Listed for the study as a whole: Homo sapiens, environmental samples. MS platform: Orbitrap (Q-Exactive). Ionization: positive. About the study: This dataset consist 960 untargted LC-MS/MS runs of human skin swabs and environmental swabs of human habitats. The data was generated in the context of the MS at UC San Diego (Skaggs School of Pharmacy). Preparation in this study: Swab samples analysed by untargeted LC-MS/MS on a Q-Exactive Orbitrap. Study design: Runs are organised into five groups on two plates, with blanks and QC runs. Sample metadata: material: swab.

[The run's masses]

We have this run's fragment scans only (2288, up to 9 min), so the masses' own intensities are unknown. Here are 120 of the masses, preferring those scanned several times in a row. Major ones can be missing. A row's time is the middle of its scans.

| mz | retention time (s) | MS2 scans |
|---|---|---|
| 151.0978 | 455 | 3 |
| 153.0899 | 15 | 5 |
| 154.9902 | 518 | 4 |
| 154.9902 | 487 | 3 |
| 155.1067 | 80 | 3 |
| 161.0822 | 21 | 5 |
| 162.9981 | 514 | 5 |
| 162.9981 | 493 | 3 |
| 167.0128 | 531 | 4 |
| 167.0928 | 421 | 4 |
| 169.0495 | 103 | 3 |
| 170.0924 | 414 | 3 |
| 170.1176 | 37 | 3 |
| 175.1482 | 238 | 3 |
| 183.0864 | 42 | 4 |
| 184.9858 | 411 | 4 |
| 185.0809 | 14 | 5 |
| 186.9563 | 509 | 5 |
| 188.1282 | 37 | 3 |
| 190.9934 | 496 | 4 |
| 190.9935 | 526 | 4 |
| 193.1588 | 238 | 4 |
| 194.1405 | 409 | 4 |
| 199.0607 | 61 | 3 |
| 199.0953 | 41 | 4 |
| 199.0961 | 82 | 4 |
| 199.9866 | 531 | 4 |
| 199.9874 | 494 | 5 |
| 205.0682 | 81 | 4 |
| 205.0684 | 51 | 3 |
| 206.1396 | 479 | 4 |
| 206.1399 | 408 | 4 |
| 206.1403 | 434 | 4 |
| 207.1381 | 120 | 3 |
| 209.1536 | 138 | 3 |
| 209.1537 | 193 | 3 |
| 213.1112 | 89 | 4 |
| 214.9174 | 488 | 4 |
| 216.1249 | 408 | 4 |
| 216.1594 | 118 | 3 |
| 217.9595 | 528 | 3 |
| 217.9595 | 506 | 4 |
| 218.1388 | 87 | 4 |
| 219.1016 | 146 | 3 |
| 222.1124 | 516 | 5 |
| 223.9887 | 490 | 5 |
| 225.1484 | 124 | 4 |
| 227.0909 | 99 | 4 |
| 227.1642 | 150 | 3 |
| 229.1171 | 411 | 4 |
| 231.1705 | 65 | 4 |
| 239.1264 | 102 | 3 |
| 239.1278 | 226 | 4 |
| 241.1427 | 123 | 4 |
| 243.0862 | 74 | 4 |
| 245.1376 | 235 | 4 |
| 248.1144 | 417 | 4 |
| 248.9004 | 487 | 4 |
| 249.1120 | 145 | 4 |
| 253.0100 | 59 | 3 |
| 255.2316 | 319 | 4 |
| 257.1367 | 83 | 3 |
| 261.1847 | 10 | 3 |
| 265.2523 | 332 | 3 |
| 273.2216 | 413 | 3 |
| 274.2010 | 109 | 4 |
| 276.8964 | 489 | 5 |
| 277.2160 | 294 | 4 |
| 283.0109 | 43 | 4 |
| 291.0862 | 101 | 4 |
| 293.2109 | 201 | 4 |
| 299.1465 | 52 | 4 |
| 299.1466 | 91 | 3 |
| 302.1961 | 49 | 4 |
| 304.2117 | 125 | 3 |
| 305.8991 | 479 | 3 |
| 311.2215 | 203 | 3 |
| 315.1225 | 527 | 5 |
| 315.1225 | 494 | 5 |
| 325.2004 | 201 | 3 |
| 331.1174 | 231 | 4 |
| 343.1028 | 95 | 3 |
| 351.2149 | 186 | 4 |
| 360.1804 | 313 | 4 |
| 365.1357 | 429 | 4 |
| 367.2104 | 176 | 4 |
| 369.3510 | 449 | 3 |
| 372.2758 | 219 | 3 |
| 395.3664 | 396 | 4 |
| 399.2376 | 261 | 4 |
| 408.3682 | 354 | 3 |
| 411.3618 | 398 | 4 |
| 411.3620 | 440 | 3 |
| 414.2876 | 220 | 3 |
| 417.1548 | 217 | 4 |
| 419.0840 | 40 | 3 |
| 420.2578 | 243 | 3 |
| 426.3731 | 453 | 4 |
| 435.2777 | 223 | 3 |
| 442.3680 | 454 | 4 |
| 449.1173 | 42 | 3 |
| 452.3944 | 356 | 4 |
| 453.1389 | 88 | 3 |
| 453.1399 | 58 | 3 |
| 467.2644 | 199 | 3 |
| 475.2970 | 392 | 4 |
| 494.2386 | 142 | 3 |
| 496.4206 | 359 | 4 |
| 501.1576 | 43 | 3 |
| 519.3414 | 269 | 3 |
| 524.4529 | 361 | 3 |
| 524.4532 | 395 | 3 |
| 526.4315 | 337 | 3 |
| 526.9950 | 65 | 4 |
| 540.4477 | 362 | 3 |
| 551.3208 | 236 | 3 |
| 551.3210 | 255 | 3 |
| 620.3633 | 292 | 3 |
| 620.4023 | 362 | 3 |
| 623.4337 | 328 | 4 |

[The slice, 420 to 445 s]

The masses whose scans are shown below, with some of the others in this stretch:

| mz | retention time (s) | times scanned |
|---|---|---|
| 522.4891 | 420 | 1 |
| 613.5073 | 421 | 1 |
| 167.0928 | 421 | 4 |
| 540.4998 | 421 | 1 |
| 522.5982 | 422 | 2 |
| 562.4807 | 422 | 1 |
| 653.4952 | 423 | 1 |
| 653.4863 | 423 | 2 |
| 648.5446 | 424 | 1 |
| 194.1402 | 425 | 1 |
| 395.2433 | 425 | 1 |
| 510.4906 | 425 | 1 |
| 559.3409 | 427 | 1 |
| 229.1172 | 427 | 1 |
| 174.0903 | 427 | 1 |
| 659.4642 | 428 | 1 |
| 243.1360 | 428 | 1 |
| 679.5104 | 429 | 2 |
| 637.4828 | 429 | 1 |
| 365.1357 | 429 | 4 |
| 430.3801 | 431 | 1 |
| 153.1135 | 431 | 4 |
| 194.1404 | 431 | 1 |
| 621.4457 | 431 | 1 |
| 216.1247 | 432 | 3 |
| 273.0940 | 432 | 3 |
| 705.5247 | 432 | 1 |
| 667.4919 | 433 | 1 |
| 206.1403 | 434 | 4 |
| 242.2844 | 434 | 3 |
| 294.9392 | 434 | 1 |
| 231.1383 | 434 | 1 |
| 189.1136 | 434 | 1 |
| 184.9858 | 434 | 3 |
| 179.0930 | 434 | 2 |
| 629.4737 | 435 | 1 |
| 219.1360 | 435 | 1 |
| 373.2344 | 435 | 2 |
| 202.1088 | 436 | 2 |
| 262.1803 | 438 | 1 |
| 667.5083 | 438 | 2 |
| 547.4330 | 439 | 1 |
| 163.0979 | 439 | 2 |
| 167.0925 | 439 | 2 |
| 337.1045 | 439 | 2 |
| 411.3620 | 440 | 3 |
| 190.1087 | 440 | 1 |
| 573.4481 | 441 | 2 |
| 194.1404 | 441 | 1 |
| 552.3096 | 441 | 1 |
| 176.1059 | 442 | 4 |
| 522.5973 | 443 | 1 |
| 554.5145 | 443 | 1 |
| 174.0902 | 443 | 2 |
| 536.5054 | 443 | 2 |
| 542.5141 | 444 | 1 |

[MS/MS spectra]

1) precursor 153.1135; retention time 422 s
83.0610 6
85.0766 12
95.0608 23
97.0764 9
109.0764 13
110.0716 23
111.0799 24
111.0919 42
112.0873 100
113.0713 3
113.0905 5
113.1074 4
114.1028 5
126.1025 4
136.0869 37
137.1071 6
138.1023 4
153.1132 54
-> The ion is C7H13N4+. Estimated probability 1.00.
Assigned peaks: 153.1132 = C7H13N4+ (precursor); 136.0869 = C7H10N3+; 114.1028 = C5H12N3+; 113.1074 = C6H13N2+; 112.0873 = C5H10N3+; 111.0919 = C6H11N2+; 110.0716 = C5H8N3+; 109.0764 = C6H9N2+; 97.0764 = C5H9N2+; 95.0608 = C5H7N2+; 85.0766 = C4H9N2+; 83.0610 = C4H7N2+

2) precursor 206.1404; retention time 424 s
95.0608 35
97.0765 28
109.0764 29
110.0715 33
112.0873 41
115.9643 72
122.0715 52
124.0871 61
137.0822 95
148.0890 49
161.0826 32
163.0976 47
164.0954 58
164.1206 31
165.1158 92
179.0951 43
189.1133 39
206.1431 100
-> Neutral losses: NH3 to 189.1133, C2H7N to 161.0826. By mass alone: 161.0826 C8H9N4+, 124.0871 C6H10N3+, 122.0715 C6H8N3+, 110.0715 C5H8N3+, 109.0764 C6H9N2+, 97.0765 C5H9N2+, 95.0608 C5H7N2+. Formula: undetermined. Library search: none.

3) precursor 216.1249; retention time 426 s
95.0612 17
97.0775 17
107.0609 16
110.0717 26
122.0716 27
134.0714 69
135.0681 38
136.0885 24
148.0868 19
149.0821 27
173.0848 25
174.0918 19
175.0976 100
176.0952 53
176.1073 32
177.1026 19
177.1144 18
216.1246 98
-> The ion is C11H14N5+. A better scan would help confirm this.

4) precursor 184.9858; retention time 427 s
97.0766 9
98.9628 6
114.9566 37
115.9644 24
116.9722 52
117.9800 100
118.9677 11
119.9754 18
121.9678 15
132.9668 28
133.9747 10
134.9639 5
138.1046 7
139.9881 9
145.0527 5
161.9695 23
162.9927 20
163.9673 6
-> Likely inorganic or metal-containing ion. Estimated probability 0.80.

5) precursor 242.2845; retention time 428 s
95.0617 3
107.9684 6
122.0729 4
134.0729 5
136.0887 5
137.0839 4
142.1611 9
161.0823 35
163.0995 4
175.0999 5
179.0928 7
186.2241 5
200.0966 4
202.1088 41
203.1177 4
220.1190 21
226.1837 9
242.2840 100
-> Best ion formula, uncertain: C16H36N+.

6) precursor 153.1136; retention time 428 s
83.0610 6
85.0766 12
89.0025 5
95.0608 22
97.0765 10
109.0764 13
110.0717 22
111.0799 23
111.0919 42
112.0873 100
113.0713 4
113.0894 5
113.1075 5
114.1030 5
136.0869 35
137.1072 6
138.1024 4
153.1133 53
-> The ion is C7H13N4+. Estimated probability 1.00.
Assigned peaks: 153.1133 = C7H13N4+ (precursor); 136.0869 = C7H10N3+; 114.1030 = C5H12N3+; 113.1075 = C6H13N2+; 112.0873 = C5H10N3+; 111.0919 = C6H11N2+; 110.0717 = C5H8N3+; 109.0764 = C6H9N2+; 97.0765 = C5H9N2+; 95.0608 = C5H7N2+; 85.0766 = C4H9N2+; 83.0610 = C4H7N2+

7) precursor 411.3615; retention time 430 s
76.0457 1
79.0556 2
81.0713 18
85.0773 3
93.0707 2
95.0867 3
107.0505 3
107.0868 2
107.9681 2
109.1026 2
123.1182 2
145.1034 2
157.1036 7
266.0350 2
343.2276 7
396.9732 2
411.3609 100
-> Best ion formula, uncertain: C29H47O+. A better scan would help confirm this.

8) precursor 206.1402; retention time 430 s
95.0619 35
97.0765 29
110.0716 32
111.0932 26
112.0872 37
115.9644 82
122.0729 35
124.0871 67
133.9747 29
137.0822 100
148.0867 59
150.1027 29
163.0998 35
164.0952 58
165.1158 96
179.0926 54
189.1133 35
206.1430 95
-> Neutral losses: NH3 to 189.1133. By mass alone: 150.1027 C8H12N3+, 148.0867 C8H10N3+, 124.0871 C6H10N3+, 112.0872 C5H10N3+, 110.0716 C5H8N3+, 97.0765 C5H9N2+. Formula: undetermined. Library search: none.

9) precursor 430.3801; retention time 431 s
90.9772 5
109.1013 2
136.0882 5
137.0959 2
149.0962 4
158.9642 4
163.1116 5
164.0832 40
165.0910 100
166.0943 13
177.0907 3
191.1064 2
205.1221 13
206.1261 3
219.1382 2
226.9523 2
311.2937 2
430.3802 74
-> Formula candidates: C25H53NO2P+ 0.10. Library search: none.

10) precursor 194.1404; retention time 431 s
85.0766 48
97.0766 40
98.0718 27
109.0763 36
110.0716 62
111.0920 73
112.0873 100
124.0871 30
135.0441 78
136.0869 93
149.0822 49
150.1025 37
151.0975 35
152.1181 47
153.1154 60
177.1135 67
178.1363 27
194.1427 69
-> The ion is C9H16N5+. Estimated probability 0.99.
Assigned peaks: 152.1181 = C8H14N3+; 151.0975 = C7H11N4+; 150.1025 = C8H12N3+; 149.0822 = C7H9N4+; 136.0869 = C7H10N3+; 124.0871 = C6H10N3+; 112.0873 = C5H10N3+; 111.0920 = C6H11N2+; 110.0716 = C5H8N3+; 109.0763 = C6H9N2+; 98.0718 = C4H8N3+; 97.0766 = C5H9N2+; 85.0766 = C4H9N2+

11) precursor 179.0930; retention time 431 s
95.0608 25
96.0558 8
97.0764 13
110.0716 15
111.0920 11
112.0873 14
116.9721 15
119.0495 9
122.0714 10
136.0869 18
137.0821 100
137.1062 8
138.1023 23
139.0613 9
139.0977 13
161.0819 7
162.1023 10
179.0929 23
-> Ion C8H11N4O+, likely [M+H]+ of C8H10N4O; structure open. Estimated probability 0.83.
Assigned peaks: 179.0929 = C8H11N4O+ (precursor); 161.0819 = C8H9N4+; 139.0613 = C5H7N4O+; 137.0821 = C6H9N4+; 136.0869 = C7H10N3+; 122.0714 = C6H8N3+; 112.0873 = C5H10N3+; 111.0920 = C6H11N2+; 110.0716 = C5H8N3+; 97.0764 = C5H9N2+; 96.0558 = C4H6N3+; 95.0608 = C5H7N2+

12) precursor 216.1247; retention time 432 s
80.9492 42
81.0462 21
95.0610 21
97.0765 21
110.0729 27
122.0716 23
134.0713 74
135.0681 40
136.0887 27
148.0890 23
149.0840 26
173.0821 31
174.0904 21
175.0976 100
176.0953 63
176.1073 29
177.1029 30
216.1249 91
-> The ion is C11H14N5+. A better scan would help confirm this.

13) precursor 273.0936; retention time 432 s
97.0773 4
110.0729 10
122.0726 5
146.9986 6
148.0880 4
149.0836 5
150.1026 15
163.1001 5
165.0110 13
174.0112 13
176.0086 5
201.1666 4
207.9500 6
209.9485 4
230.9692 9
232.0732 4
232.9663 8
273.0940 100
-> Formula: undetermined. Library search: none.

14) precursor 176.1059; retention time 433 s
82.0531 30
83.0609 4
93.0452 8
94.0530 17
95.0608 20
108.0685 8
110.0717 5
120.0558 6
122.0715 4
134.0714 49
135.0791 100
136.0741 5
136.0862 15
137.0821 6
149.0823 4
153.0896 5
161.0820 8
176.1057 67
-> By mass alone: 134.0714 C7H8N3+, 120.0558 C6H6N3+. Formula: undetermined. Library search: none.

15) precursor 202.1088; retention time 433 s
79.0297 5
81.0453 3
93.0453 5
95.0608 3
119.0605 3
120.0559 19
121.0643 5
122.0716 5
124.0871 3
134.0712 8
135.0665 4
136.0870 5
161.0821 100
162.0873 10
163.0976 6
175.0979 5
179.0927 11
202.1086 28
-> The ion is C10H12N5+. Estimated probability 0.99.
Assigned peaks: 202.1086 = C10H12N5+ (precursor); 175.0979 = C9H11N4+; 163.0976 = C8H11N4+; 161.0821 = C8H9N4+; 136.0870 = C7H10N3+; 135.0665 = C6H7N4+; 134.0712 = C7H8N3+; 122.0716 = C6H8N3+; 120.0559 = C6H6N3+; 93.0453 = C5H5N2+; 79.0297 = C4H3N2+

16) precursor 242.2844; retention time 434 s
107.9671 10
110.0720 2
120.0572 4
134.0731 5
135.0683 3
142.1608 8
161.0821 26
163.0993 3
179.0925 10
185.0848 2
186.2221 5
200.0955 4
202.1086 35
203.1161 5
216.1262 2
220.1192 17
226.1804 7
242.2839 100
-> Best ion formula, uncertain: C16H36N+.

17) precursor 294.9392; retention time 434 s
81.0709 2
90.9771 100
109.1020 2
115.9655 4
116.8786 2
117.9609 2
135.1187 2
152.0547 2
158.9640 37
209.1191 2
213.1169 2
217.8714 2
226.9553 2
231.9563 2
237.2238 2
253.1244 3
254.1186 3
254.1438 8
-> Likely salt cluster ion. Estimated probability 0.80.

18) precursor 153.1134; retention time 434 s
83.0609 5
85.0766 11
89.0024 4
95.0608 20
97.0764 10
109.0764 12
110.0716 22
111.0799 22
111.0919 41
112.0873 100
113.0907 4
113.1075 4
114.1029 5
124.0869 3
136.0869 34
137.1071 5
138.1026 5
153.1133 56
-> The ion is C7H13N4+. Estimated probability 1.00.
Assigned peaks: 153.1133 = C7H13N4+ (precursor); 136.0869 = C7H10N3+; 114.1029 = C5H12N3+; 112.0873 = C5H10N3+; 111.0919 = C6H11N2+; 110.0716 = C5H8N3+; 109.0764 = C6H9N2+; 97.0764 = C5H9N2+; 95.0608 = C5H7N2+; 85.0766 = C4H9N2+; 83.0609 = C4H7N2+

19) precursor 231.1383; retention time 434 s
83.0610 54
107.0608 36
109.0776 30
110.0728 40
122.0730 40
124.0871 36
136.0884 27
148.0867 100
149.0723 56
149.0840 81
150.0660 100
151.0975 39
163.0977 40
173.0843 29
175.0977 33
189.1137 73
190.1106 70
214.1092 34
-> By mass alone: 124.0871 C6H10N3+, 83.0610 C4H7N2+. Formula: undetermined. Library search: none.

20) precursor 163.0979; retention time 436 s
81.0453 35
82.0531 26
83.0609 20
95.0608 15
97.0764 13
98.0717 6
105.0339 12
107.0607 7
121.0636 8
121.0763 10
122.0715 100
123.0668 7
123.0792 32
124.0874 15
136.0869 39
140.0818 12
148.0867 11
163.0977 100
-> The ion is C8H11N4+. Estimated probability 1.00.
Assigned peaks: 163.0977 = C8H11N4+ (precursor); 136.0869 = C7H10N3+; 124.0874 = C6H10N3+; 122.0715 = C6H8N3+; 121.0763 = C7H9N2+; 107.0607 = C6H7N2+; 98.0717 = C4H8N3+; 97.0764 = C5H9N2+; 95.0608 = C5H7N2+; 83.0609 = C4H7N2+; 81.0453 = C4H5N2+

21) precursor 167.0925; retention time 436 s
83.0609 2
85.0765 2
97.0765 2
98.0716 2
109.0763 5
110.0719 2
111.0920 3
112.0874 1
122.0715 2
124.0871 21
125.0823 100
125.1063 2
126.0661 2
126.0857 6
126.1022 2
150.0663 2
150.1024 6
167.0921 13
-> Ion C7H11N4O+, likely [M+H]+ of C7H10N4O; structure open. Estimated probability 0.95. Class: Organonitrogen compounds.
Possible structures for C7H10N4O [M+H]+ (probability): 6% CC(=O)Nc1nc(C)nc(C)n1 (in silico); 5% CC(=O)Nc1nnc(C)c(C)n1 (in silico); 4% N-[6-(methylamino)pyrimidin-4-yl]acetamide, CNc1cc(NC(C)=O)ncn1; 85% something else
Assigned peaks: 167.0921 = C7H11N4O+ (precursor); 125.0823 = C5H9N4+; 124.0871 = C6H10N3+; 109.0763 = C6H9N2+

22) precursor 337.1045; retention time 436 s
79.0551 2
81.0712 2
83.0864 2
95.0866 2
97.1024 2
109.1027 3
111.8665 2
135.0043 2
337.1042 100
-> Best ion formula, uncertain: C18H18NaO5+.

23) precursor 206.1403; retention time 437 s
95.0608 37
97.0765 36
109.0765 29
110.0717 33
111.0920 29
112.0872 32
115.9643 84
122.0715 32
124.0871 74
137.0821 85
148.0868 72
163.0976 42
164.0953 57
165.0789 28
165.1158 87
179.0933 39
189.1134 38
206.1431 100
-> Neutral losses: NH3 to 189.1134. By mass alone: 148.0868 C8H10N3+, 124.0871 C6H10N3+, 122.0715 C6H8N3+, 112.0872 C5H10N3+, 111.0920 C6H11N2+, 109.0765 C6H9N2+, 97.0765 C5H9N2+, 95.0608 C5H7N2+. Formula: undetermined. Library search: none.

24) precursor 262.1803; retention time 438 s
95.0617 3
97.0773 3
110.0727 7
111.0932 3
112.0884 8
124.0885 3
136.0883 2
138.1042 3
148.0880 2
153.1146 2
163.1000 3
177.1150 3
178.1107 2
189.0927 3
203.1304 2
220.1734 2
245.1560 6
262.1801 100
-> The ion is C16H24NO2+. Estimated probability 0.93.
Assigned peaks: 262.1801 = C16H24NO2+ (precursor); 203.1304 = C13H17NO+•; 163.1000 = C10H13NO+•; 148.0880 = C10H12O+•; 136.0883 = C9H12O+•

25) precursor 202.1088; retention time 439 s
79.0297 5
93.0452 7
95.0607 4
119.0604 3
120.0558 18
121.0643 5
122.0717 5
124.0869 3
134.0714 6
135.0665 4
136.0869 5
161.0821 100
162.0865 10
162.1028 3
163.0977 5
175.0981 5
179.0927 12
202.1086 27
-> The ion is C10H12N5+. Estimated probability 0.99.
Assigned peaks: 202.1086 = C10H12N5+ (precursor); 175.0981 = C9H11N4+; 163.0977 = C8H11N4+; 161.0821 = C8H9N4+; 136.0869 = C7H10N3+; 135.0665 = C6H7N4+; 134.0714 = C7H8N3+; 122.0717 = C6H8N3+; 120.0558 = C6H6N3+; 93.0452 = C5H5N2+; 79.0297 = C4H3N2+

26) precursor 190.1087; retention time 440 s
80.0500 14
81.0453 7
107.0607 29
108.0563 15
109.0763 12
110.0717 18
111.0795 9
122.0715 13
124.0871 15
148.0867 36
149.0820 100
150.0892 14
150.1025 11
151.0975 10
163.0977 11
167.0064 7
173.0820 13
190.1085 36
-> The ion is C9H12N5+. Estimated probability 0.97.
Assigned peaks: 190.1085 = C9H12N5+ (precursor); 173.0820 = C9H9N4+; 163.0977 = C8H11N4+; 151.0975 = C7H11N4+; 150.1025 = C8H12N3+; 149.0820 = C7H9N4+; 148.0867 = C8H10N3+; 124.0871 = C6H10N3+; 122.0715 = C6H8N3+; 110.0717 = C5H8N3+; 109.0763 = C6H9N2+; 108.0563 = C5H6N3+; 107.0607 = C6H7N2+; 81.0453 = C4H5N2+; 80.0500 = C5H6N+

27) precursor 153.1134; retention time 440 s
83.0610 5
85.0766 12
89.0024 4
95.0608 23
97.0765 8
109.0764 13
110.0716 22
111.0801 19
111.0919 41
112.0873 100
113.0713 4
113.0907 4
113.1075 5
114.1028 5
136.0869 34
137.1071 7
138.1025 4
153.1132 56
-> The ion is C7H13N4+. Estimated probability 1.00.
Assigned peaks: 153.1132 = C7H13N4+ (precursor); 136.0869 = C7H10N3+; 114.1028 = C5H12N3+; 113.1075 = C6H13N2+; 112.0873 = C5H10N3+; 111.0919 = C6H11N2+; 110.0716 = C5H8N3+; 109.0764 = C6H9N2+; 97.0765 = C5H9N2+; 95.0608 = C5H7N2+; 85.0766 = C4H9N2+; 83.0610 = C4H7N2+

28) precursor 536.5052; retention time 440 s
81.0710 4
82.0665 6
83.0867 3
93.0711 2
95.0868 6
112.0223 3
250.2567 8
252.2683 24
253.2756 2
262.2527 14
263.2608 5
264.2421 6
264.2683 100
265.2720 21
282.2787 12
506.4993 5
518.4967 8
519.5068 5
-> Lipid: Cer 18:1;O2/16:1 (C34H65NO3, [M+H]+). Double-bond positions are not determined.
Assigned peaks: 282.2787 = C18H36NO+; 264.2683 = C18H34N+; 262.2527 = C18H32N+; 252.2683 = C17H34N+

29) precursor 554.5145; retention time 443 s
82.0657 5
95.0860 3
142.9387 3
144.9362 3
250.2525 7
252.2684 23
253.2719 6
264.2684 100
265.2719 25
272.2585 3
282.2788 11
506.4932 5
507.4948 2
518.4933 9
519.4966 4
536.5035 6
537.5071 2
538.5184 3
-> Ion C34H68NO4+, likely [M+H]+ of C34H67NO4; structure open. Estimated probability 0.98.
Assigned peaks: 536.5035 = C34H66NO3+; 518.4933 = C34H64NO2+; 506.4932 = C33H64NO2+; 282.2788 = C18H36NO+; 264.2684 = C18H34N+; 252.2684 = C17H34N+; 250.2525 = C17H32N+; 82.0657 = C5H8N+

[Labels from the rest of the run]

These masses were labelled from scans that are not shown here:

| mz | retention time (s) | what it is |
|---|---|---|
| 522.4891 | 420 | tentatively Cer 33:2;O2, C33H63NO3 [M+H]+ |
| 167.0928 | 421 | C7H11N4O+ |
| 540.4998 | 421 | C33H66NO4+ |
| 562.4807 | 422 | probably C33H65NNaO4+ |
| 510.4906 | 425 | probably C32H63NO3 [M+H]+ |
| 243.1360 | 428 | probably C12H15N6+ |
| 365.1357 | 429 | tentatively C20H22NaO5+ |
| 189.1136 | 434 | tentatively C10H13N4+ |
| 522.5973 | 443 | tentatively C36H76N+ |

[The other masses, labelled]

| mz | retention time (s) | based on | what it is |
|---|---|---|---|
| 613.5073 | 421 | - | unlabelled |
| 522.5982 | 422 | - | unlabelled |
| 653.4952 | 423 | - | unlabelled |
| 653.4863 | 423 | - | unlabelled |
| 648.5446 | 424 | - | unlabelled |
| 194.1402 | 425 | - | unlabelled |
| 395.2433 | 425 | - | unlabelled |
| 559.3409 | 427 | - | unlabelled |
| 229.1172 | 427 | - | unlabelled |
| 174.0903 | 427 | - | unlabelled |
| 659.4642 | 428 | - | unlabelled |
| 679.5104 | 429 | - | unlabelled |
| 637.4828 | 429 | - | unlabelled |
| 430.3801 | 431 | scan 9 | unlabelled |
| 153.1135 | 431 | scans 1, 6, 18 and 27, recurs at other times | C7H13N4+ (perhaps background, or a peak's tail) |
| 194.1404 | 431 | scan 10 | C9H16N5+ |
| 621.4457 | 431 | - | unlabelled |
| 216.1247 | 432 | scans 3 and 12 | probably C11H14N5+ |
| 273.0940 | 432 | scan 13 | unlabelled |
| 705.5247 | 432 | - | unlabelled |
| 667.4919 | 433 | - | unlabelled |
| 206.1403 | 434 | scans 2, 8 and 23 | unlabelled |
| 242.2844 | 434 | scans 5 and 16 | tentatively C16H36N+ |
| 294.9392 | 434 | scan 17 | probably a salt cluster ion |
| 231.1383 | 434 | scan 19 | unlabelled |
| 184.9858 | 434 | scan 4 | probably an inorganic or metal-containing ion |
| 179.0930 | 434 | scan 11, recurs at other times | probably C8H10N4O [M+H]+ (perhaps background, or a peak's tail) |
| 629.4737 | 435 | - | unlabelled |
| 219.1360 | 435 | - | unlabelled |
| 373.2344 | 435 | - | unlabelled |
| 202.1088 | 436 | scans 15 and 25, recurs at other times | C10H12N5+ (perhaps background, or a peak's tail) |
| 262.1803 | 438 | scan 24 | C16H24NO2+ |
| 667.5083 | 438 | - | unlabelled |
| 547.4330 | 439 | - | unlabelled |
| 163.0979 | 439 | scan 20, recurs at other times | C8H11N4+ (perhaps background, or a peak's tail) |
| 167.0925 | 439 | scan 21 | probably C7H10N4O [M+H]+ |
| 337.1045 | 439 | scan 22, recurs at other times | tentatively C18H18NaO5+ (perhaps background, or a peak's tail) |
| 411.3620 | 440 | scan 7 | tentatively C29H47O+ |
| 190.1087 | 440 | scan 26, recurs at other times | C9H12N5+ (perhaps background, or a peak's tail) |
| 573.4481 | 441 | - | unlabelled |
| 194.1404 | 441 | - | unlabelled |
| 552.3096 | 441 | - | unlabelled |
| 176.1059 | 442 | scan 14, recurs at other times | unlabelled (perhaps background, or a peak's tail) |
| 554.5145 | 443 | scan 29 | probably C34H67NO4 [M+H]+ |
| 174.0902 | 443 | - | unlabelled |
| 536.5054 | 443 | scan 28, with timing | Cer 18:1;O2/16:1, C34H65NO3 [M+H]+, though it may just be [M+H-H2O]+ of the molecule that gives 554.5145 (C34H67NO4) |
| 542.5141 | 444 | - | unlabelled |